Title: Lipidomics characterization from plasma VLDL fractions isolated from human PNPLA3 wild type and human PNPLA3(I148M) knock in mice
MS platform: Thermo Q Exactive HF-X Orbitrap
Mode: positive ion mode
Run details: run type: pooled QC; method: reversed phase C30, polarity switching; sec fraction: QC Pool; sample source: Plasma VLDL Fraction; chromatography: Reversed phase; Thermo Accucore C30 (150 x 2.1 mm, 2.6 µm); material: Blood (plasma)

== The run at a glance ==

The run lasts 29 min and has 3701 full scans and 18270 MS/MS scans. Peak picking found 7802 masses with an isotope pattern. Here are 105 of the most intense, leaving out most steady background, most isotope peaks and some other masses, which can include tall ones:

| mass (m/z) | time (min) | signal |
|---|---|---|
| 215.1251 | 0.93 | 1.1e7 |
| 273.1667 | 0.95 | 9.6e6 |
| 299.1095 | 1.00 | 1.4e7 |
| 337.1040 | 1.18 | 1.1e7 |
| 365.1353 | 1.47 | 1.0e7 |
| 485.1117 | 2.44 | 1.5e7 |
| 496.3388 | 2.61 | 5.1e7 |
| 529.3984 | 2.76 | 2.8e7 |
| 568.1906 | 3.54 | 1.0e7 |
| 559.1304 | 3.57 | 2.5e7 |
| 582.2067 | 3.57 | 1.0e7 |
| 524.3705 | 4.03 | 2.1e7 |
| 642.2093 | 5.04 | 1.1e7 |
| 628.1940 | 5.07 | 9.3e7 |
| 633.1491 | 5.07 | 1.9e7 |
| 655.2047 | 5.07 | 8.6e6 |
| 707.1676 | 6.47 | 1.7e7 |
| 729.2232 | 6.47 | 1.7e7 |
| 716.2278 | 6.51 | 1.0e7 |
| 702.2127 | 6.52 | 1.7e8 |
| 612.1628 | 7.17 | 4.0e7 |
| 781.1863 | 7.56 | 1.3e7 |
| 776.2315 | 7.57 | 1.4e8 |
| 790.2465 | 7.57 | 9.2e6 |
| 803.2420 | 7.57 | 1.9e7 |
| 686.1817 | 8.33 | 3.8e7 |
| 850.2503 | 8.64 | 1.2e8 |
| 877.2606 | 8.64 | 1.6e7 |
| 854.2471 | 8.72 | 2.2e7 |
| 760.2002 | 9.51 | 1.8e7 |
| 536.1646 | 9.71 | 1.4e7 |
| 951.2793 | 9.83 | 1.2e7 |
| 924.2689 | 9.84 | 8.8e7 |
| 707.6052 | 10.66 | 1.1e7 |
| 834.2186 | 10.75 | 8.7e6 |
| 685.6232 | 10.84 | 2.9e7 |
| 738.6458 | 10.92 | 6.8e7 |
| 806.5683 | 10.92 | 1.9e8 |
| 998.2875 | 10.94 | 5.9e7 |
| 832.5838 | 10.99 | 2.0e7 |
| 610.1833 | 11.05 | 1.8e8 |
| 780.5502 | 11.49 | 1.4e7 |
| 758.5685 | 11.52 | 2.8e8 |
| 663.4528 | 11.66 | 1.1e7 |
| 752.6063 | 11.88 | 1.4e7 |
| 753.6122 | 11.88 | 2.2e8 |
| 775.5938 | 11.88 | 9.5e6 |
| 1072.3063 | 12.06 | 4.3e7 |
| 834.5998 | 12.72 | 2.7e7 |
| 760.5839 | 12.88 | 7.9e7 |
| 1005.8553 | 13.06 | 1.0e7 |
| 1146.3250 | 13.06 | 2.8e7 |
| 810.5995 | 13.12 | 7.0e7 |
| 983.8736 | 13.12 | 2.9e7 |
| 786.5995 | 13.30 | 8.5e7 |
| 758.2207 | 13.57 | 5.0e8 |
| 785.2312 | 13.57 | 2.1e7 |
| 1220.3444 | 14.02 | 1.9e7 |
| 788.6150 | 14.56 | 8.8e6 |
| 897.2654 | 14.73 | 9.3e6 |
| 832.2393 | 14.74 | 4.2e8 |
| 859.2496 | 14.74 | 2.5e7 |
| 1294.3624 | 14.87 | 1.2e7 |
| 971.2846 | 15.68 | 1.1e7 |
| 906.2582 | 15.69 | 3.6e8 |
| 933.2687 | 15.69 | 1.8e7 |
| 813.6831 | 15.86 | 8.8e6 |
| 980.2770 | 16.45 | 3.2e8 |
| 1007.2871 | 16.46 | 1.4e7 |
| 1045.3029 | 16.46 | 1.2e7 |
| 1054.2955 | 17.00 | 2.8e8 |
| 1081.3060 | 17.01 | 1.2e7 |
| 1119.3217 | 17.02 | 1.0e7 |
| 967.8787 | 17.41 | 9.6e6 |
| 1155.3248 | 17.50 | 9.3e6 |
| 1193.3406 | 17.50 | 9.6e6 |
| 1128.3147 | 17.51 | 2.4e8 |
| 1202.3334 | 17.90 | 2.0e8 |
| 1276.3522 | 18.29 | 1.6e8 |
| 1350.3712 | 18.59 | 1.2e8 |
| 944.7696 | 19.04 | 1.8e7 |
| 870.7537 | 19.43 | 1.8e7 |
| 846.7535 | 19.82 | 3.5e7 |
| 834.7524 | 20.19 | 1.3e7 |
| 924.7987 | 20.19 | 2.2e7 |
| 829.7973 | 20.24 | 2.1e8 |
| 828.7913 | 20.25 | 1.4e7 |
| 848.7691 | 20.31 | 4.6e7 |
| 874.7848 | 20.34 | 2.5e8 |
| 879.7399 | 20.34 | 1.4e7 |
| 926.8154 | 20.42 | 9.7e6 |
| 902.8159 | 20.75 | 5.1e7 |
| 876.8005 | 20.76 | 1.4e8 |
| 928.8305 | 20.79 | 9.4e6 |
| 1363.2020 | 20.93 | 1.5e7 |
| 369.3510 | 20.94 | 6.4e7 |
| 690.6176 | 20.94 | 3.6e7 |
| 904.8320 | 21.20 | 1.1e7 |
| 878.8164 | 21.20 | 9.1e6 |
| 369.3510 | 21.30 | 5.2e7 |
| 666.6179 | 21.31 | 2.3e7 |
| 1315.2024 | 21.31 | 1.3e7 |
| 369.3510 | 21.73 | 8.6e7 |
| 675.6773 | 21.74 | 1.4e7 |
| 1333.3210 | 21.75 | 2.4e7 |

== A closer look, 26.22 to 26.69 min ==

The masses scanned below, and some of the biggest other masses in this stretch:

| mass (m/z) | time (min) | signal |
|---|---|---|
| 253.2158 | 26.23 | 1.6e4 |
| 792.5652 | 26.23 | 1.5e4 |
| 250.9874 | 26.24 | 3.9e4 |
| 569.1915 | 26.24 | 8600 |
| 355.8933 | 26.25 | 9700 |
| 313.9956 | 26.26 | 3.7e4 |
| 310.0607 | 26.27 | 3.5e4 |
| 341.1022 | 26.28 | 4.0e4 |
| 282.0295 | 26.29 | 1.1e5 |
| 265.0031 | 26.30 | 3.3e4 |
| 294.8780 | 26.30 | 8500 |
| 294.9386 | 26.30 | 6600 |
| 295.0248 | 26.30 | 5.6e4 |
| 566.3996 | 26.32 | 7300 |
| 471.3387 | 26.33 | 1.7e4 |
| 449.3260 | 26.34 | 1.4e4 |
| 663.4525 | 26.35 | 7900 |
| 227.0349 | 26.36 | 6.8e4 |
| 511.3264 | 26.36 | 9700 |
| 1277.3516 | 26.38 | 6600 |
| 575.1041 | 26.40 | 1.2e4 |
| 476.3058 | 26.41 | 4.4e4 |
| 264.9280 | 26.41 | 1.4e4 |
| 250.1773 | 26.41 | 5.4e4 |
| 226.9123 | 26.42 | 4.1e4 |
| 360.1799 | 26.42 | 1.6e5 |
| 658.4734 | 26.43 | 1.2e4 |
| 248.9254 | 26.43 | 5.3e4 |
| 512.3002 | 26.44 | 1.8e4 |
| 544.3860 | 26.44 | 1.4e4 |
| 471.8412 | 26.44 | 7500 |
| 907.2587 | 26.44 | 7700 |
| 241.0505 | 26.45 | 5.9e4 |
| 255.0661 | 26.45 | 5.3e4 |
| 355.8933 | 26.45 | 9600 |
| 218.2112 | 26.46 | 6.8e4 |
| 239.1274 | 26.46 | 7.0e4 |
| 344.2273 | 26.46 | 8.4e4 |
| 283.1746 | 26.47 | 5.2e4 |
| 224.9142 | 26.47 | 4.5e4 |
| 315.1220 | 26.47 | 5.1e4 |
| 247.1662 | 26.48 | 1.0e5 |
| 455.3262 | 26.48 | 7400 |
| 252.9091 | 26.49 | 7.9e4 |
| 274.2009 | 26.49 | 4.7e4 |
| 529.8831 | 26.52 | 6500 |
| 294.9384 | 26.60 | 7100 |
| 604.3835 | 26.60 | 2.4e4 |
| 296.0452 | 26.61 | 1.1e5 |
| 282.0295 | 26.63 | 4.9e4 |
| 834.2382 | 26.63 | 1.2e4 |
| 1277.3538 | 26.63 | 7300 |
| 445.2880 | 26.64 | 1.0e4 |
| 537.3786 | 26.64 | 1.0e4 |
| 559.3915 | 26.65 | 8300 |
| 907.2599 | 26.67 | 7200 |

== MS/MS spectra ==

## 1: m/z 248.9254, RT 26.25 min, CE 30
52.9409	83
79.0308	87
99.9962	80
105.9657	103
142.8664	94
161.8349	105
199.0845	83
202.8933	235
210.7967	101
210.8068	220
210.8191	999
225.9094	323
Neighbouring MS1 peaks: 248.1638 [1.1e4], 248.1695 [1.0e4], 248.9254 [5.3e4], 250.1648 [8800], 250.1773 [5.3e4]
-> Likely inorganic or metal-containing ion.

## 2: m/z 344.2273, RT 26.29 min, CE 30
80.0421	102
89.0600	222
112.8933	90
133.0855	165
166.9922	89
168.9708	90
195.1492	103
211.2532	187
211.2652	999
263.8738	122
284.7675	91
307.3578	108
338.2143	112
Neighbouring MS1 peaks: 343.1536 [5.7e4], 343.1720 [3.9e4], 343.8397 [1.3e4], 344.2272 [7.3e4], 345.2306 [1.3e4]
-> Best ion formula, uncertain: C14H34NO8+. Some main peaks are unassigned, so the spectrum may be mixed.

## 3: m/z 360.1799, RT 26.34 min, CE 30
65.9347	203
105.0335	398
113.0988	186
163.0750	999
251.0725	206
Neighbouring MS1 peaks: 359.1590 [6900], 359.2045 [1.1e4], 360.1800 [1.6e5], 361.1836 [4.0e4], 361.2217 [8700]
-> Composition C20H26NO5+; not identified further.
Chance of each structure for C20H22O5 [M+NH4]+: Di(propylene glycol) dibenzoate, CC(COCC(C)OC(=O)c1ccccc1)OC(=O)c1ccccc1 (0.36); 2-(2-benzoyloxypropoxy)propyl benzoate, CC(COC(=O)c1ccccc1)OCC(C)OC(=O)c1ccccc1 (0.07); 3-(2-benzoyloxypropoxy)propyl benzoate, CC(COCCCOC(=O)c1ccccc1)OC(=O)c1ccccc1 (0.07); not listed (0.50)
Peak assignments: 105.0335 = C7H5O+; 163.0750 = C10H11O2+

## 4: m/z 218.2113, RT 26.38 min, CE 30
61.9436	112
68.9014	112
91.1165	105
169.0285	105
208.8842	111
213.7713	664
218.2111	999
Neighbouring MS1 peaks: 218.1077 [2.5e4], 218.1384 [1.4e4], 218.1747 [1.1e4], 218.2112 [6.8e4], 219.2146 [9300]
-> Best ion formula, uncertain: C12H28NO2+.

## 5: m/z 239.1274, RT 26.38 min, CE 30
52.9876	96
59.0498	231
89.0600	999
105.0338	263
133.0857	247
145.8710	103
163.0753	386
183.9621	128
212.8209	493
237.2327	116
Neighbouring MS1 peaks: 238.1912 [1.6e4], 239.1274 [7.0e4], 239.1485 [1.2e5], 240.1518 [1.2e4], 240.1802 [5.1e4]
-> C13H19O4+; most likely C13H18O4 as [M+H]+. No structure assigned. A better scan would help confirm this. The spectrum may be mixed.
Chance of each structure for C13H18O4 [M+H]+: 2-[2-(2-methoxyethoxy)ethoxy]-1-phenylethanone, COCCOCCOCC(=O)c1ccccc1 (0.12); 1-(2-hydroxypropoxy)propan-2-yl benzoate, CC(O)COCC(C)OC(=O)c1ccccc1 (0.08); not listed (0.80)
Peak assignments: 59.0498 = C3H7O+; 89.0600 = C4H9O2+; 105.0338 = C7H5O+; 133.0857 = C6H13O3+; 163.0753 = C10H11O2+ (C3H8O2 lost)

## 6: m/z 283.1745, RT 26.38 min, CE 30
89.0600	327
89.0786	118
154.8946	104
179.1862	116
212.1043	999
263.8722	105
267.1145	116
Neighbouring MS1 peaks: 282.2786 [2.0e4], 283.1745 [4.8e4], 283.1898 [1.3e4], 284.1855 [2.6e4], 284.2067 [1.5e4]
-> Best ion formula, uncertain: C12H27O7+. A better scan would help confirm this. The spectrum may be mixed.

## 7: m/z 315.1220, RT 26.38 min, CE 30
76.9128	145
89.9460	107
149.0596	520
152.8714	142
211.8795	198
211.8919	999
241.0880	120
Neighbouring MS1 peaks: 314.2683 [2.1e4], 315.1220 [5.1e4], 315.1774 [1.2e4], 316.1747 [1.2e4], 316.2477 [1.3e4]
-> Best ion formula, uncertain: C18H19O5+. Another ion of the same compound would help confirm this. Some main peaks are unassigned, so the spectrum may be mixed.

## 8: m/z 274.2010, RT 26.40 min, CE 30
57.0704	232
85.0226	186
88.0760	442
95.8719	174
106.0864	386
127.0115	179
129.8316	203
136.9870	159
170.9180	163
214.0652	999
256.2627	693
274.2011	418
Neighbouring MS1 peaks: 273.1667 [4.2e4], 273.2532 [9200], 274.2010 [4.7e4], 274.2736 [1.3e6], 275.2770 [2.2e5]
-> Best ion formula, uncertain: C14H28NO4+. This spectrum alone may not be enough to confirm it. The spectrum may be mixed.

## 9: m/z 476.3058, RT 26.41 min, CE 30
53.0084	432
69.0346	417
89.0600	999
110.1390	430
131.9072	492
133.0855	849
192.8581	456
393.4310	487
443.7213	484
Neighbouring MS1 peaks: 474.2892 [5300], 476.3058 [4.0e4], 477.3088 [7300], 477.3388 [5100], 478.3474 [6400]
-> Likely decaethylene glycol, OCCOCCOCCOCCOCCOCCOCCOCCOCCOCCO (C20H42O11, [M+NH4]+). Some main peaks are unassigned, so the spectrum may be mixed.

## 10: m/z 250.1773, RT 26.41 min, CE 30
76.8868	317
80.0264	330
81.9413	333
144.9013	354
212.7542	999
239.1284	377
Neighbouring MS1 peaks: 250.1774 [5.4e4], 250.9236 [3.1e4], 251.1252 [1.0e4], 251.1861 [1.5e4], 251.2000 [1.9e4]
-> Best ion formula, uncertain: C13H25NNaO2+. Another ion of the same compound would help confirm this. Some main peaks are unassigned, so the spectrum may be mixed.

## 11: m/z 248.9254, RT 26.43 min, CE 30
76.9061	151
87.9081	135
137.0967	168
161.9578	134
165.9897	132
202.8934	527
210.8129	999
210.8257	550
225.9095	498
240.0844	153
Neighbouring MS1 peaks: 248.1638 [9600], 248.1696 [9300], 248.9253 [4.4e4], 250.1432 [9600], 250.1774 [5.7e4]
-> Likely inorganic or metal-containing ion.

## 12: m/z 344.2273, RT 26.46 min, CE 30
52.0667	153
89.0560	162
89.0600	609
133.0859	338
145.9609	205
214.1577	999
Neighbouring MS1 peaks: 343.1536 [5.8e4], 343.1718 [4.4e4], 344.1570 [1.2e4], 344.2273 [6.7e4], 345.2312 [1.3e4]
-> Best ion formula, uncertain: C14H34NO8+. A better scan would help confirm this.

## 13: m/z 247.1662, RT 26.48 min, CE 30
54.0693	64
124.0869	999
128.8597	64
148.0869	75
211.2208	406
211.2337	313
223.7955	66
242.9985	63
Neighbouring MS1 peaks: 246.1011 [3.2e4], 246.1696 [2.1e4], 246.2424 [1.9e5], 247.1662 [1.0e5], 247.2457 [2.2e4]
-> The ion at 124.0869 would be the monomer if this is a proton-bound dimer. By mass alone: 148.0869 C8H10N3+, 124.0869 C6H10N3+. Formula: undetermined. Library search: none.

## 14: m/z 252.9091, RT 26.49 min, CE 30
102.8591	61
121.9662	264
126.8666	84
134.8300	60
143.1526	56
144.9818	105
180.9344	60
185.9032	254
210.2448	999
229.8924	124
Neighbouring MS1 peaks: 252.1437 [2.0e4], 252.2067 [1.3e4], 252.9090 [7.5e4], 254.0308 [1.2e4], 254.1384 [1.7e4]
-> Likely inorganic or metal-containing ion.

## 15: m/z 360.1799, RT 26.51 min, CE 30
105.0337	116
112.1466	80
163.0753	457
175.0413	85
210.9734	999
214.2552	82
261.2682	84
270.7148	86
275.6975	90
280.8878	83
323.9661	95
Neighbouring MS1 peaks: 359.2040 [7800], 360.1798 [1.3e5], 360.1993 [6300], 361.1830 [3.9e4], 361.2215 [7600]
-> Best ion formula, uncertain: C20H26NO5+. A better scan would help confirm this. Some main peaks are unassigned, so the spectrum may be mixed.

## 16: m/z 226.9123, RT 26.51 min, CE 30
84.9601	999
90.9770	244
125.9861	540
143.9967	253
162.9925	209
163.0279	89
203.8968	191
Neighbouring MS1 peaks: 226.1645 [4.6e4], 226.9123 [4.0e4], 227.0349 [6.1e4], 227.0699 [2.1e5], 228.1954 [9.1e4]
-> Likely inorganic or metal-containing ion. The spectrum may be mixed.

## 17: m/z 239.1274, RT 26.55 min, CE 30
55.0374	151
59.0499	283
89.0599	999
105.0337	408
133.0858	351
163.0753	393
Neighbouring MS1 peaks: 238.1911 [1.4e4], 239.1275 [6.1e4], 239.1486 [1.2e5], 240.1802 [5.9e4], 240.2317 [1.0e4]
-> C13H19O4+; most likely C13H18O4 as [M+H]+. No structure assigned. The spectrum may be mixed.
Chance of each structure for C13H18O4 [M+H]+: 2-[2-(2-methoxyethoxy)ethoxy]-1-phenylethanone, COCCOCCOCC(=O)c1ccccc1 (0.14); 1-(2-hydroxypropoxy)propan-2-yl benzoate, CC(O)COCC(C)OC(=O)c1ccccc1 (0.09); not listed (0.77)
Peak assignments: 59.0499 = C3H7O+; 89.0599 = C4H9O2+; 105.0337 = C7H5O+; 133.0858 = C6H13O3+; 163.0753 = C10H11O2+ (C3H8O2 lost)

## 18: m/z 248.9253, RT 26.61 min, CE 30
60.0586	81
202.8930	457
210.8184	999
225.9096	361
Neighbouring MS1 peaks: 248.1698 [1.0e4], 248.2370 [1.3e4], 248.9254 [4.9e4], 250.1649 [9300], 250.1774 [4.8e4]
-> Likely inorganic or metal-containing ion.

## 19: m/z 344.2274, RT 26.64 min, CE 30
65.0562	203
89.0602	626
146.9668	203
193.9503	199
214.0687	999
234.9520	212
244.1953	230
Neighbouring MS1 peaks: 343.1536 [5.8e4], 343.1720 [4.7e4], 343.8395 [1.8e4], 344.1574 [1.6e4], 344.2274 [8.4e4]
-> Tentatively heptaethylene glycol, OCCOCCOCCOCCOCCOCCOCCO (C14H30O8, [M+NH4]+).
Chance of each structure for C14H30O8 [M+NH4]+: heptaethylene glycol, OCCOCCOCCOCCOCCOCCOCCO (0.64); not listed (0.36)
Peak assignments: 89.0602 = C4H9O2+

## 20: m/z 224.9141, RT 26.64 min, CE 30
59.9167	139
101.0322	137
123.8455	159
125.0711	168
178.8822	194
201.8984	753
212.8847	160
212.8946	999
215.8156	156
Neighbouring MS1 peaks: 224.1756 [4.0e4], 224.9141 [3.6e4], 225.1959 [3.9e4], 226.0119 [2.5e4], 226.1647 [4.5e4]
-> Likely inorganic or metal-containing ion. The spectrum may be mixed.

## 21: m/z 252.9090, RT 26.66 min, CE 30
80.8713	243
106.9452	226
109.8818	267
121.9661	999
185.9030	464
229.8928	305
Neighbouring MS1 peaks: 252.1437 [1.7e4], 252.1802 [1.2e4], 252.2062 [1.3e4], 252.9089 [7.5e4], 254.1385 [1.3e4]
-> Likely inorganic or metal-containing ion.

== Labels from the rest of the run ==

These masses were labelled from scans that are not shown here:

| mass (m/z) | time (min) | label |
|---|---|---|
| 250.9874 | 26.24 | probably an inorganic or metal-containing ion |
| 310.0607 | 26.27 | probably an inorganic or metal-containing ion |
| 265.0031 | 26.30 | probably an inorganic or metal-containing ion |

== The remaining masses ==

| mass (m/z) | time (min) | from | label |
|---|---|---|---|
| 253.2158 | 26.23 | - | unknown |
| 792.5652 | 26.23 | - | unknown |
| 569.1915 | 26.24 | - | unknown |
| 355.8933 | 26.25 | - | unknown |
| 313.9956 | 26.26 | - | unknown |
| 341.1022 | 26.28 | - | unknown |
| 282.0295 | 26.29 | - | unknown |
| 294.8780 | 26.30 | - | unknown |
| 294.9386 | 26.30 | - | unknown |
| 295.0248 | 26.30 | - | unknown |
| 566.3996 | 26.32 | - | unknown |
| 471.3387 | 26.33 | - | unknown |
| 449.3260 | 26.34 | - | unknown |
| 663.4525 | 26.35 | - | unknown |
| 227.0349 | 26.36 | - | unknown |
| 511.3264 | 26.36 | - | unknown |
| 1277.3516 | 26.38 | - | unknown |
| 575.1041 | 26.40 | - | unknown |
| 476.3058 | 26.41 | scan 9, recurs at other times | likely decaethylene glycol, C20H42O11 [M+NH4]+ (the spectrum may be mixed), usually a lab contaminant (perhaps background, or a peak's tail) |
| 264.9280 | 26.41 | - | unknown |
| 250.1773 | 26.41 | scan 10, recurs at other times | tentatively C13H25NNaO2+ (the spectrum may be mixed) (perhaps background, or a peak's tail) |
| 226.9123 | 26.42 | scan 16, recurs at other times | probably an inorganic or metal-containing ion (perhaps background, or a peak's tail) |
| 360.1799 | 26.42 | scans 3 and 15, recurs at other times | C20H26NO5+ (perhaps background, or a peak's tail) |
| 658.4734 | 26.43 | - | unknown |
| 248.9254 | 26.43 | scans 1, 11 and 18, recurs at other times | probably an inorganic or metal-containing ion (perhaps background, or a peak's tail) |
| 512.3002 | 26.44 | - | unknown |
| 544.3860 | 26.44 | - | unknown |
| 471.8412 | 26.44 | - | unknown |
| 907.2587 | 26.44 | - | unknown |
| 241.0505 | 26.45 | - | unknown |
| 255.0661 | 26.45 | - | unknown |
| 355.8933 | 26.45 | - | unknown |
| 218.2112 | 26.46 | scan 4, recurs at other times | tentatively C12H28NO2+ (perhaps background, or a peak's tail) |
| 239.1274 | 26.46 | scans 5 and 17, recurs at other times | probably C13H18O4 [M+H]+ (the spectrum may be mixed) (perhaps background, or a peak's tail) |
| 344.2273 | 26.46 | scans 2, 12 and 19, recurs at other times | tentatively heptaethylene glycol, C14H30O8 [M+NH4]+, usually a lab contaminant (perhaps background, or a peak's tail) |
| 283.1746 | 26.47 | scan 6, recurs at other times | tentatively C12H27O7+ (the spectrum may be mixed) (perhaps background, or a peak's tail) |
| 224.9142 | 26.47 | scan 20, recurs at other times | probably an inorganic or metal-containing ion (perhaps background, or a peak's tail) |
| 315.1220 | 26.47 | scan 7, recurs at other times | tentatively C18H19O5+ (the spectrum may be mixed) (perhaps background, or a peak's tail) |
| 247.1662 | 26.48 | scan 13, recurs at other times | unknown (perhaps background, or a peak's tail) |
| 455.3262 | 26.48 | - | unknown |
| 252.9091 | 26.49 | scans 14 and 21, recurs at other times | probably an inorganic or metal-containing ion (perhaps background, or a peak's tail) |
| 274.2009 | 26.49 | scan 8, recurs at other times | tentatively C14H28NO4+ (the spectrum may be mixed) (perhaps background, or a peak's tail) |
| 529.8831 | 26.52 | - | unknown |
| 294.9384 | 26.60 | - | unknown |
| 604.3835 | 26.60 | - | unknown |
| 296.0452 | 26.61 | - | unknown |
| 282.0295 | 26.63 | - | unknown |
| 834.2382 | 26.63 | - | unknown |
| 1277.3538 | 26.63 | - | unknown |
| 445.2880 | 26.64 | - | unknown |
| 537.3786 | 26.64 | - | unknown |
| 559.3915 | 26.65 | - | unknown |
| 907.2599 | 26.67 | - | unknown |